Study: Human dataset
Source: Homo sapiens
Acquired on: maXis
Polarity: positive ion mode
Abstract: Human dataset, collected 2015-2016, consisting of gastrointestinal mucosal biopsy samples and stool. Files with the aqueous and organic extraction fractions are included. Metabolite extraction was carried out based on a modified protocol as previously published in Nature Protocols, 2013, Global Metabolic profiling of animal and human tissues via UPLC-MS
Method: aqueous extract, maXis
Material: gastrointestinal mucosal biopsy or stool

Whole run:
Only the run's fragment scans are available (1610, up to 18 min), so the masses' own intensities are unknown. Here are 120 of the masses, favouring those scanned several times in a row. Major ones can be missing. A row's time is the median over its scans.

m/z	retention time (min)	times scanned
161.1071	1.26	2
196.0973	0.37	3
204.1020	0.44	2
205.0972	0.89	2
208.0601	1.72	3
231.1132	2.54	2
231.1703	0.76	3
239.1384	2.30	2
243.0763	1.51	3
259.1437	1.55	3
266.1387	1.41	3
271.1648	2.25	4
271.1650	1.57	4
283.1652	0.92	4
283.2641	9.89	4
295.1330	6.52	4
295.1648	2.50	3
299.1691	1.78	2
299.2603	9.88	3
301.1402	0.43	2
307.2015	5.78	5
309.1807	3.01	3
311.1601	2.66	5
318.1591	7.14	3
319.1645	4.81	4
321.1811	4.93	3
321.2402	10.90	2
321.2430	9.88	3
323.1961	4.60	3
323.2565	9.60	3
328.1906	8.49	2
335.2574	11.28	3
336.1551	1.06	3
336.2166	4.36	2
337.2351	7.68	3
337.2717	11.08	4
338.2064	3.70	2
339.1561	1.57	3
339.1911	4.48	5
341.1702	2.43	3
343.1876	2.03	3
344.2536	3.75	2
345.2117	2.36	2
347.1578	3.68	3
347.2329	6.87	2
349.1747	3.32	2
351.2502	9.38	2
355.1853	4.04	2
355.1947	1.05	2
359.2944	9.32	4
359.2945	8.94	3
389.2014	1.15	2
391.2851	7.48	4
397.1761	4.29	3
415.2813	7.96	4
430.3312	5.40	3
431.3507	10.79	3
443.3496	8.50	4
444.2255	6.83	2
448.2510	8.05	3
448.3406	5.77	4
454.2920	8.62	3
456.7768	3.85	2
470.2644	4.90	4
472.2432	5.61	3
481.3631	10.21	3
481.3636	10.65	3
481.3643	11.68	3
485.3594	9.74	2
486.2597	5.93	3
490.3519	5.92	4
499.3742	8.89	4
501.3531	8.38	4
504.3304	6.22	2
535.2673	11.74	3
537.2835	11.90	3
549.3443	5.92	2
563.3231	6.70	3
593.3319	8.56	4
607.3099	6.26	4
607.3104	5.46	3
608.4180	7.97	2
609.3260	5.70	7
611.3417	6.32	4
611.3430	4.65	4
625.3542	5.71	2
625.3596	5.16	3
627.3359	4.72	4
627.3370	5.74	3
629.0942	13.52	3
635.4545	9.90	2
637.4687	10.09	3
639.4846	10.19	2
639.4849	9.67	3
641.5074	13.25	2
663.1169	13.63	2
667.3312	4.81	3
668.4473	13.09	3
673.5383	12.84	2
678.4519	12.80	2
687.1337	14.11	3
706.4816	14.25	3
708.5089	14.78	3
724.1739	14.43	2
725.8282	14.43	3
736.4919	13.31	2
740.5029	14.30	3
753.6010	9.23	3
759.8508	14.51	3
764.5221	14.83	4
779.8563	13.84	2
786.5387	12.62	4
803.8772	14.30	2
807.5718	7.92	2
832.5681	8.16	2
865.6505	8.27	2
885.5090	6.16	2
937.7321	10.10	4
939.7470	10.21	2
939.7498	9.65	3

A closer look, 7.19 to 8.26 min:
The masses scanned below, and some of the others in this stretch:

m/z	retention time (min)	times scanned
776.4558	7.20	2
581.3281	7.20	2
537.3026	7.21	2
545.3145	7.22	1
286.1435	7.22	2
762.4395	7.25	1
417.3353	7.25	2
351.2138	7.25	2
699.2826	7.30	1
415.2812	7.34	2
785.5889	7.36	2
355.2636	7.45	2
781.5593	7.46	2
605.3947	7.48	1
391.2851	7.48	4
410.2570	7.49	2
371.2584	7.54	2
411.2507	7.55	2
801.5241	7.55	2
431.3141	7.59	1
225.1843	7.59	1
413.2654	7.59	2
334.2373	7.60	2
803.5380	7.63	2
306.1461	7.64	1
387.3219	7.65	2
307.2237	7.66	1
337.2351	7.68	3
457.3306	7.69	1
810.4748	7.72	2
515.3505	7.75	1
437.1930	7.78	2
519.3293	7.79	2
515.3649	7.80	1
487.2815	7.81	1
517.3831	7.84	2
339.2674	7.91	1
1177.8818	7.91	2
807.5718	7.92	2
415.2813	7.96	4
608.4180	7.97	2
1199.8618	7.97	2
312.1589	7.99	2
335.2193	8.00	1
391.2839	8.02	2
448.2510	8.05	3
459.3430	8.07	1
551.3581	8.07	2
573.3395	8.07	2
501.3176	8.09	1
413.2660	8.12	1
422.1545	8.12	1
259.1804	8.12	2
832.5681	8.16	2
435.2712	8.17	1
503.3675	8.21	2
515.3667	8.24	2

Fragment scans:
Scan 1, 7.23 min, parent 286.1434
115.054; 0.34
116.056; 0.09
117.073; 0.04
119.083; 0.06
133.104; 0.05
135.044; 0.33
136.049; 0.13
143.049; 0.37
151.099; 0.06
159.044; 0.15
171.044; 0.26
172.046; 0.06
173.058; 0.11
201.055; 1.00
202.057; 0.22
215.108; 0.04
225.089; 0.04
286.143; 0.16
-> The ion is C17H20NO3+. Estimated probability 1.00. Likely class: Benzodioxoles.
Peaks: 115.054 C9H7+; 135.044 C8H7O2+; 143.049 C10H7O+; 159.044 C10H7O2+; 171.044 C11H7O2+; 201.055 C12H9O3+ (C5H11N lost); 286.143 precursor

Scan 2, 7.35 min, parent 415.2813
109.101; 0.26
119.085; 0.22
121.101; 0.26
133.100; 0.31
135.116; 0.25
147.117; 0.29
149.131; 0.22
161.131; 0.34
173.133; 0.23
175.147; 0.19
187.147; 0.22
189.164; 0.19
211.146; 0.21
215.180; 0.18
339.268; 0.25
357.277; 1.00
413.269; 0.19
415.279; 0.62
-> [M+Na]+ of C24H40O4; probably ChenoDeoxyCholic acid, CC(CCC(=O)O)C1CCC2C3C(O)CC4CC(O)CCC4(C)C3CCC12C or a near isomer. Estimated probability 0.88. Likely class: Steroids and steroid derivatives.
Peaks: 109.101 C8H13+; 119.085 C9H11+; 121.101 C9H13+; 135.116 C10H15+; 147.117 C11H15+; 161.131 C12H17+; 173.133 C13H17+; 175.147 C13H19+; 187.147 C14H19+; 189.164 C14H21+; 215.180 C16H23+; 339.268 C24H35O+; 415.279 precursor

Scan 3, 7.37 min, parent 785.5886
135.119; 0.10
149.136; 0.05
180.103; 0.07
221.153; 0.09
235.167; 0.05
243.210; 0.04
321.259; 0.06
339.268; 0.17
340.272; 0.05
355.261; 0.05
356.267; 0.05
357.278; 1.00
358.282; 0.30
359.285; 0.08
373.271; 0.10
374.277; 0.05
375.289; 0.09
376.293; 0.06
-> Appears at about the same time as scan 2, and the two masses fit one molecule, C24H40O4, as [M+Na]+ there and [2M+H]+ here. So this ion is probably C48H81O8+.
Peaks: 221.153 C14H21O2+; 243.210 C18H27+; 321.259 C24H33+; 339.268 C24H35O+; 355.261 C24H35O2+; 357.278 C24H37O2+; 373.271 C24H37O3+; 375.289 C24H39O3+

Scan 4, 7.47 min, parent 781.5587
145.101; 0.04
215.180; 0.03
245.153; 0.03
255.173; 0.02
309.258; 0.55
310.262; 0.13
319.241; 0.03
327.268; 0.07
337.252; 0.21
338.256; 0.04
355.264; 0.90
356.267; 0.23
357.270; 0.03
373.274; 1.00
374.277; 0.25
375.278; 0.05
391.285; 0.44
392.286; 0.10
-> The ion is C48H77O8+. Estimated probability 1.00. Likely class: Steroids and steroid derivatives.
Peaks: 309.258 C23H33+; 327.268 C23H35O+; 337.252 C24H33O+; 355.264 C24H35O2+; 373.274 C24H37O3+; 391.285 C24H39O4+

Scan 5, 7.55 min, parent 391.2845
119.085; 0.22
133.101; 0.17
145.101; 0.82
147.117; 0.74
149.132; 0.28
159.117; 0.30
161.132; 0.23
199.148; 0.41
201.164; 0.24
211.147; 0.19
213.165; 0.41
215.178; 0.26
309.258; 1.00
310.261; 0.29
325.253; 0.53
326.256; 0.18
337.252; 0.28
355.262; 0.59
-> C24H38O4, [M+H]+: 12-Ketolithocholic acid or an isomer (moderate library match). CC(CCC(=O)O)C1CCC2C3CCC4CC(O)CCC4(C)C3CC(=O)C12C. (Lipids and lipid-like molecules / Steroids and steroid derivatives).
Peaks: 119.085 C9H11+; 133.101 C10H13+; 145.101 C11H13+; 147.117 C11H15+; 149.132 C11H17+; 159.117 C12H15+; 161.132 C12H17+; 199.148 C15H19+; 201.164 C15H21+; 211.147 C16H19+; 213.165 C16H21+; 215.178 C16H23+; 309.258 C23H33+; 337.252 C24H33O+ (3 H2O lost); 355.262 C24H35O2+ (2 H2O lost)

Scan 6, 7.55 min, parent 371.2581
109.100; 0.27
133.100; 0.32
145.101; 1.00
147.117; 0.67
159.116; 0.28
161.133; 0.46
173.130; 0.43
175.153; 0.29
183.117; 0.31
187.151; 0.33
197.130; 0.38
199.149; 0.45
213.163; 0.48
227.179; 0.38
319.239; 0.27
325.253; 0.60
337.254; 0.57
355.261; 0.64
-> Level 3: related to the [M+H-H2O]+ ion of 12-Ketolithocholic acid, CC(CCC(=O)O)C1CCC2C3CCC4CC(O)CCC4(C)C3CC(=O)C12C, with -H2 (-2.0157 Da). 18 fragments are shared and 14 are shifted. Ion formula C24H35O3+. The scaffold is a hypothesis.
Peaks: 109.100 C8H13+; 133.100 C10H13+; 145.101 C11H13+; 147.117 C11H15+; 159.116 C12H15+; 161.133 C12H17+; 183.117 C14H15+; 199.149 C15H19+; 213.163 C16H21+; 227.179 C17H23+; 325.253 C23H33O+ (CH2O2 lost)

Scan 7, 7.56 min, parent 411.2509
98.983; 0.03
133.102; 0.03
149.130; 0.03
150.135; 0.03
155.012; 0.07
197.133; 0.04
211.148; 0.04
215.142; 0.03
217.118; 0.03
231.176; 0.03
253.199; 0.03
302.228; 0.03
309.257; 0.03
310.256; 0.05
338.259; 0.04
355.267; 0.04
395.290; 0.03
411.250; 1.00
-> Best ion formula, uncertain: C24H36NaO4+. This scan alone may not settle the call.

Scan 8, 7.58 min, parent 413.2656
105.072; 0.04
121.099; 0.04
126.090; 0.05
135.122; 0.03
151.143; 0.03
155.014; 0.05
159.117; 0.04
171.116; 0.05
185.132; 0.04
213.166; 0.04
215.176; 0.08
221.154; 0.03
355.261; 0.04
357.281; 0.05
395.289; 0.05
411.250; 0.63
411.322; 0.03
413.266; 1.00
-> Best ion formula, uncertain: C24H38NaO4+.

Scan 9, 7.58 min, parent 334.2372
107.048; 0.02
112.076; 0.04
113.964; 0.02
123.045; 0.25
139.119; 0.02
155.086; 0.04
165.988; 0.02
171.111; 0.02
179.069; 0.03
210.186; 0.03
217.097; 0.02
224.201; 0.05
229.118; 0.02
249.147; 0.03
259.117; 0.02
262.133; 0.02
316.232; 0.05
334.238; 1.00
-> The ion is C20H32NO3+. Estimated probability 0.97.
Peaks: 112.076 C6H10NO+; 123.045 C7H7O2+; 155.086 C12H11+; 179.069 C10H11O3+; 210.186 C13H24NO+; 224.201 C14H26NO+; 334.238 precursor

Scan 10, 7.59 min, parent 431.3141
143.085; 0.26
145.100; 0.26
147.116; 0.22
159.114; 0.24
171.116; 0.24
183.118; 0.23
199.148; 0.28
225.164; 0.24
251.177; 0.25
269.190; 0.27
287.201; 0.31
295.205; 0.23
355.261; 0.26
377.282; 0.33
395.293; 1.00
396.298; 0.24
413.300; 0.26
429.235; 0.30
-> The ion is C27H43O4+. Estimated probability 1.00. Likely class: Steroids and steroid derivatives.
Peaks: 143.085 C11H11+; 147.116 C11H15+; 183.118 C14H15+; 199.148 C15H19+; 225.164 C17H21+; 269.190 C19H25O+; 287.201 C19H27O2+; 355.261 C24H35O2+ (C3H8O2 lost); 377.282 C27H37O+ (3 H2O lost); 395.293 C27H39O2+ (2 H2O lost)

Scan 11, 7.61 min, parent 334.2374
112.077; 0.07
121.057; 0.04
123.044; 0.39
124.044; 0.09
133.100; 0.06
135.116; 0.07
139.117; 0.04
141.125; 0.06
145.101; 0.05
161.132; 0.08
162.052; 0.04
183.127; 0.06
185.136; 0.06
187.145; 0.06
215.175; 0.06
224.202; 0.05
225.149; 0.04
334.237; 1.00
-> The ion is C20H32NO3+.

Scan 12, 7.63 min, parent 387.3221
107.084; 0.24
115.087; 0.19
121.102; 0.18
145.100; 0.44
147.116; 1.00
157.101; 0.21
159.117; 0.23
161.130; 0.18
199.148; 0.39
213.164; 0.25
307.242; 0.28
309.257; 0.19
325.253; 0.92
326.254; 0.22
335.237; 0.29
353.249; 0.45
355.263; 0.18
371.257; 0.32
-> Small ions: 159.117 C12H15+, 157.101 C12H13+, 147.116 C11H15+, 121.102 C9H13+, 115.087 C5H11N2O+.

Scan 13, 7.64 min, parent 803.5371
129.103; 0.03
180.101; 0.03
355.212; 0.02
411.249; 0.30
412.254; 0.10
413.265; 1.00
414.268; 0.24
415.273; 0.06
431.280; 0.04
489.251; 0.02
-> The ion is C48H76NaO8+. Estimated probability 1.00. Likely class: Steroids and steroid derivatives.
Peaks: 411.249 C24H36NaO4+; 413.265 C24H38NaO4+

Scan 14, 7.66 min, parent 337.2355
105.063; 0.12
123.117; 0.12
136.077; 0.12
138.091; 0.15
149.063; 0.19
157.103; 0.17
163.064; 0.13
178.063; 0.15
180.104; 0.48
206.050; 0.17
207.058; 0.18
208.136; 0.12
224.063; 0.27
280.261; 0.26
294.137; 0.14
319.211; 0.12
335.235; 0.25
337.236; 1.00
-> Small ions: 136.077 C8H10NO+, 123.117 C9H15+.

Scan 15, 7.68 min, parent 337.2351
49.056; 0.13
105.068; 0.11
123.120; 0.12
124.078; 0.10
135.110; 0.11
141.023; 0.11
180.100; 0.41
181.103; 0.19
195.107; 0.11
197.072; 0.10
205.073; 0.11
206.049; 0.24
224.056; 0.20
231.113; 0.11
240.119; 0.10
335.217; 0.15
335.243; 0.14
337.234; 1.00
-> Unassigned.

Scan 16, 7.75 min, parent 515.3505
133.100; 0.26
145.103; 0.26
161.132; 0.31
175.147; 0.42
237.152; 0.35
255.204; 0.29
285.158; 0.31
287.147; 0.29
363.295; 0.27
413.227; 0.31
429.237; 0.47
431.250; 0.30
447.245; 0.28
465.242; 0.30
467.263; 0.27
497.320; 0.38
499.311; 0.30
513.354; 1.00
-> Small ions: 161.132 C12H17+.

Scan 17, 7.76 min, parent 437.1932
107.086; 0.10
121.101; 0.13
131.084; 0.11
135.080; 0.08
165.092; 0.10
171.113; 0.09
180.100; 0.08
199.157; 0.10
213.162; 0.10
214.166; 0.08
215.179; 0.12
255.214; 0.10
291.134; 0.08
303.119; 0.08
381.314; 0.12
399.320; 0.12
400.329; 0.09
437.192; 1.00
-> Tentatively Eplerenone, COC(=O)C1CC2=CC(=O)CCC2(C)C23OC2CC2(C)C(CCC24CCC(=O)O4)C13 (C24H30O6, [M+Na]+).

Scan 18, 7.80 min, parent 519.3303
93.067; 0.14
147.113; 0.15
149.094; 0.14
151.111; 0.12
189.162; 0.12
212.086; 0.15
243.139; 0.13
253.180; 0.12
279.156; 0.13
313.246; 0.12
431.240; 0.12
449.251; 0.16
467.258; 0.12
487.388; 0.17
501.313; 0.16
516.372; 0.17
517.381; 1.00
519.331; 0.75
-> Best ion formula, uncertain: C30H47O7+.

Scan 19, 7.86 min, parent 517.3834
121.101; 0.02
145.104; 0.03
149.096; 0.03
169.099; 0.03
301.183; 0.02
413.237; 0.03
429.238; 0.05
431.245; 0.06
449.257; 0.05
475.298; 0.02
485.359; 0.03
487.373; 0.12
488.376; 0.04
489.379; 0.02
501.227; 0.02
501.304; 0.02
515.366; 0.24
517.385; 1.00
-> Mass differences fit CH2O to 487.373, CH4O to 485.359. Small ions: 121.101 C9H13+. Ranked ion formulas (unconfirmed): C27H53N2O7+, score 0.32.

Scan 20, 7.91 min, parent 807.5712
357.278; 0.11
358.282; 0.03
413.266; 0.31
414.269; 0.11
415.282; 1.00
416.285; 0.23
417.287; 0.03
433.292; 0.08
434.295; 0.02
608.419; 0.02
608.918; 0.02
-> The ion is C48H80NaO8+. Estimated probability 1.00. Likely class: Steroids and steroid derivatives.

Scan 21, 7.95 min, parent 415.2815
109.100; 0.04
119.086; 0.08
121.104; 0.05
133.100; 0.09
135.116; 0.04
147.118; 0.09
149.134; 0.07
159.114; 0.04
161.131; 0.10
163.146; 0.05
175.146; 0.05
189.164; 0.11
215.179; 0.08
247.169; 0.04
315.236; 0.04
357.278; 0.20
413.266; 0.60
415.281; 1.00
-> The ion is C24H40NaO4+.

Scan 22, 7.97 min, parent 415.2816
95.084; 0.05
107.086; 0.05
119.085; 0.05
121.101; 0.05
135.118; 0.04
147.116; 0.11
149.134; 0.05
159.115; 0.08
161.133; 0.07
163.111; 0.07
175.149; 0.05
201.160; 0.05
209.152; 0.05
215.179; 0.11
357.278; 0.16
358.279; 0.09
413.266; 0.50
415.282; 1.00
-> The ion is C24H40NaO4+.

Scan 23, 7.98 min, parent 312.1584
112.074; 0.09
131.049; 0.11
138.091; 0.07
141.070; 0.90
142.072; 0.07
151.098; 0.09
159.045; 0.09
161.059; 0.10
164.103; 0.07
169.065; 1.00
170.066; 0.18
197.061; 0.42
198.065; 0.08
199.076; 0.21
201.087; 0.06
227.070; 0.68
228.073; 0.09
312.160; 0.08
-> The ion is C19H22NO3+. Estimated probability 1.00. Likely class: Benzodioxoles.
Peaks: 131.049 C9H7O+; 138.091 C8H12NO+; 141.070 C11H9+; 159.045 C10H7O2+; 161.059 C10H9O2+; 169.065 C12H9O+; 199.076 C13H11O2+; 227.070 C14H11O3+ (C5H11N lost); 312.160 precursor

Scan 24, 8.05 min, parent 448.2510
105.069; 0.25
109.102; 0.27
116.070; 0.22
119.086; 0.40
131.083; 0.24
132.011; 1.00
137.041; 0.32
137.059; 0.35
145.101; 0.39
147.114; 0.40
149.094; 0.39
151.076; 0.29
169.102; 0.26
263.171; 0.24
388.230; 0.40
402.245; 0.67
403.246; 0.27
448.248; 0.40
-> Best ion formula, uncertain: C25H38NO4S+. Estimated probability 0.58.
Peaks: 109.102 C8H13+; 116.070 C5H10NO2+; 119.086 C9H11+; 132.011 C4H6NO2S+; 137.041 C8H9S+; 137.059 C8H9O2+; 145.101 C11H13+; 169.102 C13H13+; 263.171 C16H25NS+•; 388.230 C23H34NO2S+ (C2H4O2 lost); 402.245 C24H36NO2S+ (CH2O2 lost); 448.248 precursor

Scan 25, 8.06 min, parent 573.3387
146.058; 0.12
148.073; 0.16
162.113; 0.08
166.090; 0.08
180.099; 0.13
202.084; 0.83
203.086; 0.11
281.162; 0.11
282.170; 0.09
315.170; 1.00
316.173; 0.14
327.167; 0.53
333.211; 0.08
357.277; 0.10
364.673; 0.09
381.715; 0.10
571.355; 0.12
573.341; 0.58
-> Small ions: 162.113 C7H16NO3+.

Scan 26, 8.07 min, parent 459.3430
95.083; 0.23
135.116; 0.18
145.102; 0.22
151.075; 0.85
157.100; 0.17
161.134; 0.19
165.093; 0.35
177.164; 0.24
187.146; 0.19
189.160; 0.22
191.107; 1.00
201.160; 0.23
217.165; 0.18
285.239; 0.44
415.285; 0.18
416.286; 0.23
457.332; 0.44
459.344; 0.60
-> Small ions: 145.102 C11H13+, 135.116 C10H15+.

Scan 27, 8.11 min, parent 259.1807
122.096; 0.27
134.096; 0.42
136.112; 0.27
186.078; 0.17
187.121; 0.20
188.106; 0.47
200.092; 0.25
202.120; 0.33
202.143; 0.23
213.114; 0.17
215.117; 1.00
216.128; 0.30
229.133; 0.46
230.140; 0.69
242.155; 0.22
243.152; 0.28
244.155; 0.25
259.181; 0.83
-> Best ion formula, uncertain: C16H23N2O+.

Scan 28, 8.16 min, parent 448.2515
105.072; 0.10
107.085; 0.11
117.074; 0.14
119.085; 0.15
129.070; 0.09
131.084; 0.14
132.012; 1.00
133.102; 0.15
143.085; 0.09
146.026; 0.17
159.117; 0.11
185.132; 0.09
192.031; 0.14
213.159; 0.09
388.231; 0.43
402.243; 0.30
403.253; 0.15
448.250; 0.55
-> Best ion formula, uncertain: C25H38NO4S+. This scan alone may not settle the call. Estimated probability 0.76.
Peaks: 105.072 C5H13S+; 107.085 C8H11+; 117.074 C6H13S+; 119.085 C9H11+; 129.070 C10H9+; 132.012 C4H6NO2S+; 133.102 C10H13+; 143.085 C11H11+; 159.117 C12H15+; 185.132 C14H17+; 388.231 C23H34NO2S+ (C2H4O2 lost); 402.243 C24H36NO2S+ (CH2O2 lost); 403.253 C24H37NO2S+•; 448.250 precursor

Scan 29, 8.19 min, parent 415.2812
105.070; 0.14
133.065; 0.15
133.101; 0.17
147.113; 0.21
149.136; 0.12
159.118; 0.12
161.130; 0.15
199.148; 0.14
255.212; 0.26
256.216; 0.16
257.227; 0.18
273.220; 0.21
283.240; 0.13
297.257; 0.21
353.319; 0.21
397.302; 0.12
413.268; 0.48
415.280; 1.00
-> The ion is C24H40NaO4+. Estimated probability 0.95. Likely class: Steroids and steroid derivatives.
Peaks: 105.070 C8H9+; 133.065 C9H9O+; 133.101 C10H13+; 199.148 C15H19+; 255.212 C19H27+; 257.227 C19H29+; 415.280 precursor

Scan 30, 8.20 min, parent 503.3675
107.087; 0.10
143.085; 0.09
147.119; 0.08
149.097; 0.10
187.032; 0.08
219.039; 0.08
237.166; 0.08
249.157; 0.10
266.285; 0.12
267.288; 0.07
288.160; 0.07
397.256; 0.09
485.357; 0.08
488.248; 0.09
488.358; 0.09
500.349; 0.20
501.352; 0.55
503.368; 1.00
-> Mass differences fit H2O to 485.357. Small ions: 143.085 C11H11+.

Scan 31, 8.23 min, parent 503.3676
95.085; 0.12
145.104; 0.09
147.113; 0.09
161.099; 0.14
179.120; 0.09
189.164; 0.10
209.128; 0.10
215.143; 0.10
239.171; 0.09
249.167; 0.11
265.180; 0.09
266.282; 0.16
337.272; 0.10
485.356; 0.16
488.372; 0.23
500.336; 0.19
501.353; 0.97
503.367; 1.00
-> Mass differences fit H2O to 485.356.

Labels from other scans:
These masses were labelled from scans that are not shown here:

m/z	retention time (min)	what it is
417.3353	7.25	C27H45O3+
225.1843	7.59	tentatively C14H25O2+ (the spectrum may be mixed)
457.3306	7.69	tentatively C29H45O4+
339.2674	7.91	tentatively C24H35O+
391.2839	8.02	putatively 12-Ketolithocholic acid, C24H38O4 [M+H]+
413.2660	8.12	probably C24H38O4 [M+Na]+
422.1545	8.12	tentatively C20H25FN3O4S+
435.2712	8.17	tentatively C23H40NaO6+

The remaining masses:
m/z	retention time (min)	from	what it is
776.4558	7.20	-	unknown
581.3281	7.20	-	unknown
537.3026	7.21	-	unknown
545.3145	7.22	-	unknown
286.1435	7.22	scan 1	C17H20NO3+
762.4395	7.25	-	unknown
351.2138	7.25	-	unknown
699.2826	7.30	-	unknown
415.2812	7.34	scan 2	likely ChenoDeoxyCholic acid or an isomer, C24H40O4 [M+Na]+
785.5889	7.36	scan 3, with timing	probably [2M+H]+ of the molecule that gives 415.2812 (likely ChenoDeoxyCholic acid or an isomer)
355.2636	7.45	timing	probably [M+H-2H2O]+ of the molecule that gives 391.2851 (tentatively 12-Ketolithocholic acid or an isomer)
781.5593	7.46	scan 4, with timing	probably [2M+H]+ of the molecule that gives 391.2851 (tentatively 12-Ketolithocholic acid or an isomer)
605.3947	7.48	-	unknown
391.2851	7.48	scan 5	tentatively 12-Ketolithocholic acid or an isomer, C24H38O4 [M+H]+
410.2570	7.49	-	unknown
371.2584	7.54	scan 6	C24H35O3+
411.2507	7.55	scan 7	tentatively C24H36NaO4+
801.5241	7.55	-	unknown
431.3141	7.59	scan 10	C27H43O4+
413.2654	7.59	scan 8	tentatively C24H38NaO4+
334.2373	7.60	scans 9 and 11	C20H32NO3+
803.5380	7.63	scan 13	C48H76NaO8+
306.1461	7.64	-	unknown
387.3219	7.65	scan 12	unknown
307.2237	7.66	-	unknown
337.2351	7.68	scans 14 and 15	unknown
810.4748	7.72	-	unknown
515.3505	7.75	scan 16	unknown
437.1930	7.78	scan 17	tentatively Eplerenone, C24H30O6 [M+Na]+
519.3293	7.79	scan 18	tentatively C30H47O7+
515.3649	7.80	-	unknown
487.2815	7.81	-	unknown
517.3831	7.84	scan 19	unknown
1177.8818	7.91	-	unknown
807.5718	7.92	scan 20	C48H80NaO8+
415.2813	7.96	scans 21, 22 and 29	probably C24H40NaO4+
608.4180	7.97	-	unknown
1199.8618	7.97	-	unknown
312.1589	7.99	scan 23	C19H22NO3+
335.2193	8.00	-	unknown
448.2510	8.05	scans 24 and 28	tentatively C25H38NO4S+
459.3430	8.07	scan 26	unknown
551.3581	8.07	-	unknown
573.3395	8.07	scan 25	unknown
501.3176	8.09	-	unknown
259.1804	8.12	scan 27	tentatively C16H23N2O+
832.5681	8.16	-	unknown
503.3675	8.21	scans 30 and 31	unknown
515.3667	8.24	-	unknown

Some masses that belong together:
- At 7.34 min, 2 masses probably come from one molecule, likely ChenoDeoxyCholic acid or an isomer (C24H40O4): 415.2812 [M+Na]+ and 785.5889 [2M+H]+.
- At 7.48 min, 3 masses probably come from one molecule, tentatively 12-Ketolithocholic acid or an isomer (C24H38O4): 391.2851 [M+H]+, 355.2636 [M+H-2H2O]+ and 781.5593 [2M+H]+.